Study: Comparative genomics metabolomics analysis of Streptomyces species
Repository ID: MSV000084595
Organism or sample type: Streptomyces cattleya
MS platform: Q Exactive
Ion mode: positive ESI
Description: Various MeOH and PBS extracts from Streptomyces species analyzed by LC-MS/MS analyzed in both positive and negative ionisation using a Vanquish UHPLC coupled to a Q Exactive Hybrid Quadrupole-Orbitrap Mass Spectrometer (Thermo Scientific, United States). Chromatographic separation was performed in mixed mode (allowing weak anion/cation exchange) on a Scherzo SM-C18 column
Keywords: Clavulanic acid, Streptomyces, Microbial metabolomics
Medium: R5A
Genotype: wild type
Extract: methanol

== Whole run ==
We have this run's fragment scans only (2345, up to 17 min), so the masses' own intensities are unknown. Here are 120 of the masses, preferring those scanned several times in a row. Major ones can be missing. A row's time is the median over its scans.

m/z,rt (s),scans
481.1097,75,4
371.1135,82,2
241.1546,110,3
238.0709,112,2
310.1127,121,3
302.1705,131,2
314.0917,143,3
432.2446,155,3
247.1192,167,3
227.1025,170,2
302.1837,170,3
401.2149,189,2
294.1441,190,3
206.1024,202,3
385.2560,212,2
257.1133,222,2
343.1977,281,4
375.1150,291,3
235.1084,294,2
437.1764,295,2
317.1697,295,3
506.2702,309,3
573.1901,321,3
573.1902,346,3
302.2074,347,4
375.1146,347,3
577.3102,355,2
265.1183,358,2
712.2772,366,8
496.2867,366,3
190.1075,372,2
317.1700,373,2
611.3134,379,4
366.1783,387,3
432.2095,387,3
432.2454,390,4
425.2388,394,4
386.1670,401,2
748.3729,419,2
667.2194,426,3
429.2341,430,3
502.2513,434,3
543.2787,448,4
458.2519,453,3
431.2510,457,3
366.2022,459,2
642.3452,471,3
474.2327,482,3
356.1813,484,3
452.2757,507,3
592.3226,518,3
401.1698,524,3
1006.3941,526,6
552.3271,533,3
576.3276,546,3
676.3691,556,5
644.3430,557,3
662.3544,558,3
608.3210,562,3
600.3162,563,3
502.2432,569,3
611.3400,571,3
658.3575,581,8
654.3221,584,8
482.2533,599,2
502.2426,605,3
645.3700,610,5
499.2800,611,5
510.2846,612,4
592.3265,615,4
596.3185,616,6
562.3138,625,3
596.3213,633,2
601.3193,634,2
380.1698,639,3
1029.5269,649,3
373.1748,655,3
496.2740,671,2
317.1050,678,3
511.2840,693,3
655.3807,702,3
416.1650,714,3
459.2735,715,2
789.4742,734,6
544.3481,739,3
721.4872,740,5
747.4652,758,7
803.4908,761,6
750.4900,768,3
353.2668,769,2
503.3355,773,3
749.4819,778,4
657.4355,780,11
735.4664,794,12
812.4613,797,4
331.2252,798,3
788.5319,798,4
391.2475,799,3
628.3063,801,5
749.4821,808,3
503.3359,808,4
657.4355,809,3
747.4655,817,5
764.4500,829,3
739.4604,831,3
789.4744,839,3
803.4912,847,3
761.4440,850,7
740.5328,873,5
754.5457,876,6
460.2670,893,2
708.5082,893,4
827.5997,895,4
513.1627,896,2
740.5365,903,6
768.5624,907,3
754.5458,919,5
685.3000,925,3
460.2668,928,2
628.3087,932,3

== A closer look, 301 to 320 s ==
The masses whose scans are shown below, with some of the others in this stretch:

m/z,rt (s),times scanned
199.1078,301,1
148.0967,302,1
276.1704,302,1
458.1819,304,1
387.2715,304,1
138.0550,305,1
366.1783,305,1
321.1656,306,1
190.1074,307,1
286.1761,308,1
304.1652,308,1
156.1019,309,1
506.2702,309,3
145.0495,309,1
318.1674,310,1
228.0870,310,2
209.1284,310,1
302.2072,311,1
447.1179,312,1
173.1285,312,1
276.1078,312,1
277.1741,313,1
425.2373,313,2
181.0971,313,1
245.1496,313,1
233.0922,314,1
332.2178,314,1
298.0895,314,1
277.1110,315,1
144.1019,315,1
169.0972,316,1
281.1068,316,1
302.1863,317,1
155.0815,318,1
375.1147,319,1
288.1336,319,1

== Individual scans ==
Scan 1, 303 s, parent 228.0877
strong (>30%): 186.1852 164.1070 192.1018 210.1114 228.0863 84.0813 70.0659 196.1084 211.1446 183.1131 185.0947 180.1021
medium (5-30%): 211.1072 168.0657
By mass alone: 168.0657 C8H10NO3+, 84.0813 C5H10N+. Often a marker: 84.0813 (lysine or pipecolate immonium); isomers are possible. Formula: undetermined. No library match.

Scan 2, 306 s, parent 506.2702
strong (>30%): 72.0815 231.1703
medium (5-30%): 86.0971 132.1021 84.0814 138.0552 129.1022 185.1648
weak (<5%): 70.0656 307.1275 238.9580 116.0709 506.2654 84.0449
Best ion formula, uncertain: C22H40N3O10+.
Peak assignments: 231.1703 = C11H23N2O3+; 185.1648 = C10H21N2O+; 138.0552 = C7H8NO2+; 132.1021 = C6H14NO2+; 129.1022 = C6H13N2O+; 86.0971 = C5H12N+; 84.0814 = C5H10N+; 72.0815 = C4H10N+

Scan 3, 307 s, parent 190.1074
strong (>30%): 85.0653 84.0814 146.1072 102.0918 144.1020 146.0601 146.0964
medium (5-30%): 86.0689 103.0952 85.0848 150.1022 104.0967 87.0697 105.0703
The ion is C8H16NO4+.

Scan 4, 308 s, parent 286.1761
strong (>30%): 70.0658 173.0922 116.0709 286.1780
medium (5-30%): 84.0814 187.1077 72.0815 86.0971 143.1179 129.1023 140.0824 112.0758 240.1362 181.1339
C13H24N3O4+; most likely C13H23N3O4 as [M+H]+. No structure assigned.
Peak assignments: 286.1780 = C13H24N3O4+ (precursor); 187.1077 = C8H15N2O3+ loss of C5H9NO; 181.1339 = C10H17N2O+; 173.0922 = C7H13N2O3+; 143.1179 = C7H15N2O+; 140.0824 = C6H10N3O+; 129.1023 = C6H13N2O+; 116.0709 = C5H10NO2+; 112.0758 = C6H10NO+; 86.0971 = C5H12N+; 84.0814 = C5H10N+; 72.0815 = C4H10N+; 70.0658 = C4H8N+
Chance of each structure for C13H23N3O4 [M+H]+: Ile-Gly-Pro, CCC(C)C(N)C(=O)NCC(=O)N1CCCC1C(=O)O: 10%; CC(C)CC(N)C(=O)NCC(=O)N1CCCC1C(=O)O: 8%; not listed: 82%

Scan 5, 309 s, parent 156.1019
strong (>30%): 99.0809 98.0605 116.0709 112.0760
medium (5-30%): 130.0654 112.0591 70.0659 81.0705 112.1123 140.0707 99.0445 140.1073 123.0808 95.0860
C8H14NO2+; most likely C8H13NO2 as [M+H]+. No structure assigned.
Peak assignments: 140.0707 = C7H10NO2+ loss of CH4; 116.0709 = C5H10NO2+ loss of C3H4; 112.1123 = C7H14N+ loss of CO2; 112.0760 = C6H10NO+ loss of C2H4O; 99.0809 = C6H11O+ loss of C2H3NO; 99.0445 = C5H7O2+ loss of C3H7N; 98.0605 = C5H8NO+ loss of C3H6O; 95.0860 = C7H11+ loss of CH3NO2; 81.0705 = C6H9+ loss of C2H5NO2; 70.0659 = C4H8N+ loss of C4H6O2

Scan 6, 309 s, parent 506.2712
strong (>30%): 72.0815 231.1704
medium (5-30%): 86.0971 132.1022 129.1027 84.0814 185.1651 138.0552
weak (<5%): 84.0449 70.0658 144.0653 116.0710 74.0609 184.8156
Best ion formula, uncertain: C22H40N3O10+.
Peak assignments: 231.1704 = C11H23N2O3+; 185.1651 = C10H21N2O+; 138.0552 = C7H8NO2+; 132.1022 = C6H14NO2+; 129.1027 = C6H13N2O+; 86.0971 = C5H12N+; 84.0814 = C5H10N+; 72.0815 = C4H10N+

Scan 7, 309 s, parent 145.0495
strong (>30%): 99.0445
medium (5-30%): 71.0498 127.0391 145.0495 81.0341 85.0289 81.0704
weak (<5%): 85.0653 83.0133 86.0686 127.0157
The ion is C6H9O4+.
Peak assignments: 145.0495 = C6H9O4+ (precursor); 127.0391 = C6H7O3+ loss of H2O; 99.0445 = C5H7O2+ loss of CH2O2; 85.0289 = C4H5O2+ loss of C2H4O2; 81.0341 = C5H5O+ loss of CH2O2 + H2O; 71.0498 = C4H7O+ loss of C2H2O3

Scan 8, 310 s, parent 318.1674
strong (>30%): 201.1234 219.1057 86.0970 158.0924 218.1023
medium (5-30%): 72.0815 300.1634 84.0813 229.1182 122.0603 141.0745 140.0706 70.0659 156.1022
By mass alone: 158.0924 C6H12N3O2+, 156.1022 C8H14NO2+, 140.0706 C7H10NO2+, 122.0603 C7H8NO+, 86.0970 C5H12N+, 84.0813 C5H10N+. Often a marker: 86.0970 (leucine or isoleucine immonium), 84.0813 (lysine or pipecolate immonium); isomers are possible. Formula: undetermined. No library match.

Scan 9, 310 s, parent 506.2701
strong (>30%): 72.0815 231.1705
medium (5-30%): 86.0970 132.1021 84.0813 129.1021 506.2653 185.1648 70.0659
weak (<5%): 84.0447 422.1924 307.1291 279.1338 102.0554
C22H40N3O10+; most likely C22H39N3O10 as [M+H]+. No structure assigned.
Peak assignments: 231.1705 = C11H23N2O3+; 185.1648 = C10H21N2O+; 132.1021 = C6H14NO2+; 129.1021 = C6H13N2O+; 86.0970 = C5H12N+; 84.0813 = C5H10N+; 84.0447 = C4H6NO+; 72.0815 = C4H10N+; 70.0659 = C4H8N+

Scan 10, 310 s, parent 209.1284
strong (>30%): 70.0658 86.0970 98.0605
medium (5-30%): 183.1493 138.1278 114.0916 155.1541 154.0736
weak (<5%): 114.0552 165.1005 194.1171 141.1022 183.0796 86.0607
The ion is C11H17N2O2+. Class: Carboxylic acids and derivatives.
Peak assignments: 138.1278 = C9H16N+ loss of C2HNO2; 114.0916 = C6H12NO+ loss of C5H5NO; 114.0552 = C5H8NO2+ loss of C6H9N; 98.0605 = C5H8NO+; 86.0970 = C5H12N+; 70.0658 = C4H8N+

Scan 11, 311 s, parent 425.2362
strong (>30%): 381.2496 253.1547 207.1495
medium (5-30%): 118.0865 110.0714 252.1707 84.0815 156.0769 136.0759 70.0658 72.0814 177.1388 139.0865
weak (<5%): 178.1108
By mass alone: 156.0769 C6H10N3O2+, 139.0865 C7H11N2O+, 136.0759 C8H10NO+, 118.0865 C5H12NO2+, 110.0714 C5H8N3+, 72.0814 C4H10N+. Formula: undetermined. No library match.

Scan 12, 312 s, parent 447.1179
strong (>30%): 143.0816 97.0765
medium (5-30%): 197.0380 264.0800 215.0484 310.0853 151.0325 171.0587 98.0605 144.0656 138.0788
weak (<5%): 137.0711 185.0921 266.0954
Tentatively Cephamycin C, COC1(NC(=O)CCCC(N)C(=O)O)C(=O)N2C(C(=O)O)=C(COC(N)=O)CSC21 (C16H22N4O9S, [M+H]+).
Peak assignments: 310.0853 = C13H16N3O4S+; 266.0954 = C12H16N3O2S+; 264.0800 = C12H14N3O2S+; 215.0484 = C8H11N2O3S+; 185.0921 = C8H13N2O3+; 171.0587 = C7H11N2OS+; 151.0325 = C7H7N2S+; 144.0656 = C6H10NO3+; 143.0816 = C6H11N2O2+; 137.0711 = C7H9N2O+; 98.0605 = C5H8NO+; 97.0765 = C5H9N2+
Chance of each structure for C16H22N4O9S [M+H]+: Cephamycin C, COC1(NC(=O)CCCC(N)C(=O)O)C(=O)N2C(C(=O)O)=C(COC(N)=O)CSC21: 69%; not listed: 31%

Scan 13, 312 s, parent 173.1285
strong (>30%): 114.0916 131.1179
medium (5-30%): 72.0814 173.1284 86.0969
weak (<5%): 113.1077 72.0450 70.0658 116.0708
C8H16N2O2, seen as [M+H]+. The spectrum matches N-(4-acetamidobutyl)acetamide, O=C(C)NCCCCNC(C)=O (MSI level 2). (Carboxylic acids and derivatives).
Peak assignments: 173.1284 = C8H17N2O2+ (precursor); 131.1179 = C6H15N2O+ loss of C2H2O; 116.0708 = C5H10NO2+ loss of C3H7N; 114.0916 = C6H12NO+ loss of C2H5NO; 113.1077 = C6H13N2+ loss of C2H4O2; 86.0969 = C5H12N+ loss of C3H5NO2; 72.0814 = C4H10N+; 72.0450 = C3H6NO+; 70.0658 = C4H8N+

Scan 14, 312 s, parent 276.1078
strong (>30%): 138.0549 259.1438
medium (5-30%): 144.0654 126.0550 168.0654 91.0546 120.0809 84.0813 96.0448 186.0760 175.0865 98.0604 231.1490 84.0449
[M+H-H2O]+ of C11H19NO8, probably N-Acetylmuramic Acid, CC(=O)NC1C(O)OC(CO)C(O)C1OC(C)C(=O)O.
Peak assignments: 186.0760 = C8H12NO4+ loss of C3H6O3; 168.0654 = C8H10NO3+; 144.0654 = C6H10NO3+; 138.0549 = C7H8NO2+; 126.0550 = C6H8NO2+; 120.0809 = C8H10N+; 98.0604 = C5H8NO+; 96.0448 = C5H6NO+; 91.0546 = C7H7+; 84.0813 = C5H10N+; 84.0449 = C4H6NO+
Chance of each structure: N-Acetylmuramic Acid, CC(=O)NC1C(O)OC(CO)C(O)C1OC(C)C(=O)O as [M+H-H2O]+: 74%; CC(O)=NC1C2OCC(O2)C(O)C1OC(C)C(=O)O as [M+H]+: 13%; not listed: 13%

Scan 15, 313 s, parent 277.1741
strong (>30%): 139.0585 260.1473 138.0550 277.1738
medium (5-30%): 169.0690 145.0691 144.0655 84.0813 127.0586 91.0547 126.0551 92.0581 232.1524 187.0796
Best ion formula, uncertain: C15H22N3O2+. The selected precursor is its M+1 isotope peak.

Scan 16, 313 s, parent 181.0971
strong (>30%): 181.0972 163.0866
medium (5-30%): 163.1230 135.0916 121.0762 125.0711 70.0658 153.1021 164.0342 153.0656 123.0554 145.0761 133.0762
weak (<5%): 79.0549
The ion is C9H13N2O2+.
Peak assignments: 181.0972 = C9H13N2O2+ (precursor); 163.0866 = C9H11N2O+ loss of H2O; 153.1021 = C8H13N2O+ loss of CO; 153.0656 = C7H9N2O2+ loss of C2H4; 145.0761 = C9H9N2+ loss of 2 H2O; 135.0916 = C8H11N2+ loss of CH2O2; 133.0762 = C8H9N2+ loss of CH4O2; 125.0711 = C6H9N2O+ loss of C3H4O; 123.0554 = C6H7N2O+ loss of C3H6O; 121.0762 = C7H9N2+ loss of C2H4O2; 79.0549 = C6H7+; 70.0658 = C4H8N+

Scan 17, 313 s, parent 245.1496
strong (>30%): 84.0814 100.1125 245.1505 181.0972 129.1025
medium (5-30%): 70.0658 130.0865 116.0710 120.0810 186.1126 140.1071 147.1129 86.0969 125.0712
C11H21N2O4+; most likely C11H20N2O4 as [M+H]+. No structure assigned.
Peak assignments: 245.1505 = C11H21N2O4+ (precursor); 186.1126 = C9H16NO3+ loss of C2H5NO; 181.0972 = C9H13N2O2+; 147.1129 = C6H15N2O2+ loss of C5H6O2; 140.1071 = C8H14NO+; 130.0865 = C6H12NO2+; 129.1025 = C6H13N2O+; 125.0712 = C6H9N2O+; 120.0810 = C8H10N+; 116.0710 = C5H10NO2+; 100.1125 = C6H14N+; 86.0969 = C5H12N+; 84.0814 = C5H10N+; 70.0658 = C4H8N+
Chance of each structure for C11H20N2O4 [M+H]+: 6-amino-2-(4-oxopentanoylamino)hexanoic acid, CC(=O)CCC(=O)NC(CCCCN)C(=O)O: 21%; not listed: 79%

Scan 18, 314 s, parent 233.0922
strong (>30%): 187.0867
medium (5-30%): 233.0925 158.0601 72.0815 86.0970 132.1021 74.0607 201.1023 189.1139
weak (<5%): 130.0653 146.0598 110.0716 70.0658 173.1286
The ion is C12H13N2O3+.
Peak assignments: 233.0925 = C12H13N2O3+ (precursor); 187.0867 = C11H11N2O+ loss of CH2O2; 158.0601 = C10H8NO+ loss of C2H5NO2; 74.0607 = C3H8NO+

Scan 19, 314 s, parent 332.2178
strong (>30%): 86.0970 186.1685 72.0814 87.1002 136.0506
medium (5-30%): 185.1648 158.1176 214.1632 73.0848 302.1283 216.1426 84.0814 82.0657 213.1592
C15H30N3O5+; most likely C15H29N3O5 as [M+H]+. No structure assigned.
Peak assignments: 213.1592 = C11H21N2O2+; 185.1648 = C10H21N2O+; 158.1176 = C8H16NO2+; 136.0506 = C6H6N3O+; 86.0970 = C5H12N+; 84.0814 = C5H10N+; 82.0657 = C5H8N+; 72.0814 = C4H10N+

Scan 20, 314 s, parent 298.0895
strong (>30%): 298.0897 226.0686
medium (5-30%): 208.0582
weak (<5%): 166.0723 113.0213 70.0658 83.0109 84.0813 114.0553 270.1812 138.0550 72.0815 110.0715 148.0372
The ion is C11H17NNaO7+.
Peak assignments: 298.0897 = C11H17NNaO7+ (precursor); 226.0686 = C8H13NNaO5+ loss of C3H4O2; 208.0582 = C8H11NNaO4+ loss of C3H6O3; 166.0723 = C5H12NO5+; 138.0550 = C7H8NO2+; 114.0553 = C5H8NO2+; 113.0213 = C3H6NaO3+; 84.0813 = C5H10N+; 83.0109 = C2H4NaO2+; 70.0658 = C4H8N+

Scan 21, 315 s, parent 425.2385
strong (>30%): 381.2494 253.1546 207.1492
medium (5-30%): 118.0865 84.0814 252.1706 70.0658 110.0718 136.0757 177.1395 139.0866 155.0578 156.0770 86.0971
Precursor loses CO2 to 381.2494. By mass alone: 156.0770 C6H10N3O2+, 139.0866 C7H11N2O+, 136.0757 C8H10NO+, 118.0865 C5H12NO2+, 110.0718 C5H8N3+, 84.0814 C5H10N+. Formula: undetermined. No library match.

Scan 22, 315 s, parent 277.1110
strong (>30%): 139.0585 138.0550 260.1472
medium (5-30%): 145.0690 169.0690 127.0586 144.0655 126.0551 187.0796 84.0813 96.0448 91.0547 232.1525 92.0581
Best ion formula, uncertain: C11H18NO7+. The selected precursor is its M+1 isotope peak.

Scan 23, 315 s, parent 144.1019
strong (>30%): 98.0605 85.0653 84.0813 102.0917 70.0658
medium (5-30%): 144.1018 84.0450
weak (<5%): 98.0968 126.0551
The ion is C7H14NO2+.
Peak assignments: 144.1018 = C7H14NO2+ (precursor); 102.0917 = C5H12NO+ loss of C2H2O; 98.0968 = C6H12N+ loss of CH2O2; 98.0605 = C5H8NO+ loss of C2H6O; 85.0653 = C5H9O+ loss of C2H5NO; 84.0813 = C5H10N+ loss of C2H4O2; 84.0450 = C4H6NO+ loss of C3H8O; 70.0658 = C4H8N+ loss of C3H6O2

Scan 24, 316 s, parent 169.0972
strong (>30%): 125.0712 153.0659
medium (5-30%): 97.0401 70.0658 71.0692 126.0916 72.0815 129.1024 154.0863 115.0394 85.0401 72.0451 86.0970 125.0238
C8H13N2O2+; most likely C8H12N2O2 as [M+H]+. No structure assigned.
Peak assignments: 153.0659 = C7H9N2O2+ loss of CH4; 126.0916 = C7H12NO+ loss of HNCO; 125.0712 = C6H9N2O+ loss of C2H4O; 97.0401 = C4H5N2O+ loss of C4H8O; 86.0970 = C5H12N+ loss of C3HNO2; 85.0401 = C3H5N2O+ loss of C5H8O; 72.0815 = C4H10N+ loss of C4H3NO2; 72.0451 = C3H6NO+ loss of C5H7NO; 70.0658 = C4H8N+ loss of C4H5NO2

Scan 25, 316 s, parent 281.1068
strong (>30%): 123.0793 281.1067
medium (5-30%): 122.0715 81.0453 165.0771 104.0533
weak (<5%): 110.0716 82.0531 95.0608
Tentatively Cc1ncc(Cn2c(C)c(CCO)sc2=O)c(N)n1 (C12H16N4O2S, [M+H]+).
Peak assignments: 281.1067 = C12H17N4O2S+ (precursor); 165.0771 = C7H9N4O+; 123.0793 = C6H9N3+•; 122.0715 = C6H8N3+; 110.0716 = C5H8N3+; 104.0533 = C4H10NS+; 81.0453 = C4H5N2+
Chance of each structure for C12H16N4O2S [M+H]+: Cc1ncc(Cn2c(C)c(CCO)sc2=O)c(N)n1: 66%; not listed: 34%

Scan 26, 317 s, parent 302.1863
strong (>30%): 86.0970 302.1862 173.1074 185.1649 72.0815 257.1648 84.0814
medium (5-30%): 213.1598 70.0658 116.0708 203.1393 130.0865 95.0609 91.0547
Precursor loses CH3NO to 257.1648. Formula candidates: C17H24N3O2+ 0.64. If right, neutral C17H23N3O2, [M+H]+. Under C17H24N3O2+: assigned ions: 257.1648 C16H21N2O+, 213.1598 C11H21N2O2+, 173.1074 C11H13N2+, 130.0865 C6H12NO2+, 116.0708 C5H10NO2+, 95.0609 C5H7N2+, 91.0547 C7H7+, 86.0970 C5H12N+, 84.0814 C5H10N+, 72.0815 C4H10N+, 70.0658 C4H8N+. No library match.

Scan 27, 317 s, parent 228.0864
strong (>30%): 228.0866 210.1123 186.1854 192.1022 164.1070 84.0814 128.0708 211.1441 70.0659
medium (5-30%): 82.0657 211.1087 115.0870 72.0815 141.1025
The ion is C10H14NO5+. This scan alone may not settle the call.

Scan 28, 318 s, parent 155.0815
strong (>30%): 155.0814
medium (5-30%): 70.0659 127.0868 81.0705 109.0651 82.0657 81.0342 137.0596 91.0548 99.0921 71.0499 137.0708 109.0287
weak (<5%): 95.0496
[M+H]+ of C7H10N2O2; probably Cyclo-prolylglycine, O=C1NCC(=O)N2CCCC12 or a near isomer. Class: Carboxylic acids and derivatives.
Peak assignments: 155.0814 = C7H11N2O2+ (precursor); 137.0708 = C7H9N2O+ loss of H2O; 127.0868 = C6H11N2O+ loss of CO; 109.0287 = C6H5O2+ loss of CH6N2; 99.0921 = C5H11N2+ loss of C2O2; 95.0496 = C6H7O+ loss of CH4N2O; 82.0657 = C5H8N+ loss of C2H3NO2; 81.0705 = C6H9+ loss of CH2N2O2; 81.0342 = C5H5O+ loss of C2H6N2O; 71.0499 = C4H7O+ loss of C3H4N2O; 70.0659 = C4H8N+ loss of C3H3NO2

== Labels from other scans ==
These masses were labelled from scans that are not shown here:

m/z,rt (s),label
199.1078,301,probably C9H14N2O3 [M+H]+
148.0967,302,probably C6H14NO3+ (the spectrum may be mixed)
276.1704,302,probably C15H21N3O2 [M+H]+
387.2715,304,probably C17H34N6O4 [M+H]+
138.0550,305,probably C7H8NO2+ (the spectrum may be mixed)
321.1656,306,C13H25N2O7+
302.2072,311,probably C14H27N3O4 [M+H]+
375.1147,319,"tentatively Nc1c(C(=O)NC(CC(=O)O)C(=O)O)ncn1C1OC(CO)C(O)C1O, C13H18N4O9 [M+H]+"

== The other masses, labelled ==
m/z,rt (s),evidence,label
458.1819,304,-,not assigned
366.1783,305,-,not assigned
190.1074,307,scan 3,probably C8H16NO4+
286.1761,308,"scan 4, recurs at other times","probably C13H23N3O4 [M+H]+ (perhaps background, or a peak's tail)"
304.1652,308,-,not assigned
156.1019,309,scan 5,probably C8H13NO2 [M+H]+
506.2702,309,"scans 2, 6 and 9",probably C22H39N3O10 [M+H]+
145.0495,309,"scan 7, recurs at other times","C6H9O4+ (perhaps background, or a peak's tail)"
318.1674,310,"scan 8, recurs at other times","not assigned (perhaps background, or a peak's tail)"
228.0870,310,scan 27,probably C10H14NO5+
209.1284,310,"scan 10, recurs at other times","C11H17N2O2+ (perhaps background, or a peak's tail)"
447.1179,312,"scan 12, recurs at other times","tentatively Cephamycin C, C16H22N4O9S [M+H]+ (perhaps background, or a peak's tail)"
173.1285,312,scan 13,"putatively N-(4-acetamidobutyl)acetamide, C8H16N2O2 [M+H]+"
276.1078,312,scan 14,"likely N-Acetylmuramic Acid, C11H19NO8 [M+H-H2O]+"
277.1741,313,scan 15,perhaps an isotope peak of C15H22N3O2+
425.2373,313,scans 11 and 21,not assigned
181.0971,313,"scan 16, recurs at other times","C9H13N2O2+ (perhaps background, or a peak's tail)"
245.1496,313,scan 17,probably C11H20N2O4 [M+H]+
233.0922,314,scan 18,C12H13N2O3+
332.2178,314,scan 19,probably C15H29N3O5 [M+H]+
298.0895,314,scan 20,C11H17NNaO7+
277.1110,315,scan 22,perhaps an isotope peak of C11H18NO7+
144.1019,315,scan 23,C7H14NO2+
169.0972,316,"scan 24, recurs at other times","probably C8H12N2O2 [M+H]+ (perhaps background, or a peak's tail)"
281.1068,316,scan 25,"tentatively Cc1ncc(Cn2c(C)c(CCO)sc2=O)c(N)n1, C12H16N4O2S [M+H]+"
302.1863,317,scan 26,not assigned
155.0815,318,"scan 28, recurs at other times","likely Cyclo-prolylglycine or an isomer, C7H10N2O2 [M+H]+ (perhaps background, or a peak's tail)"
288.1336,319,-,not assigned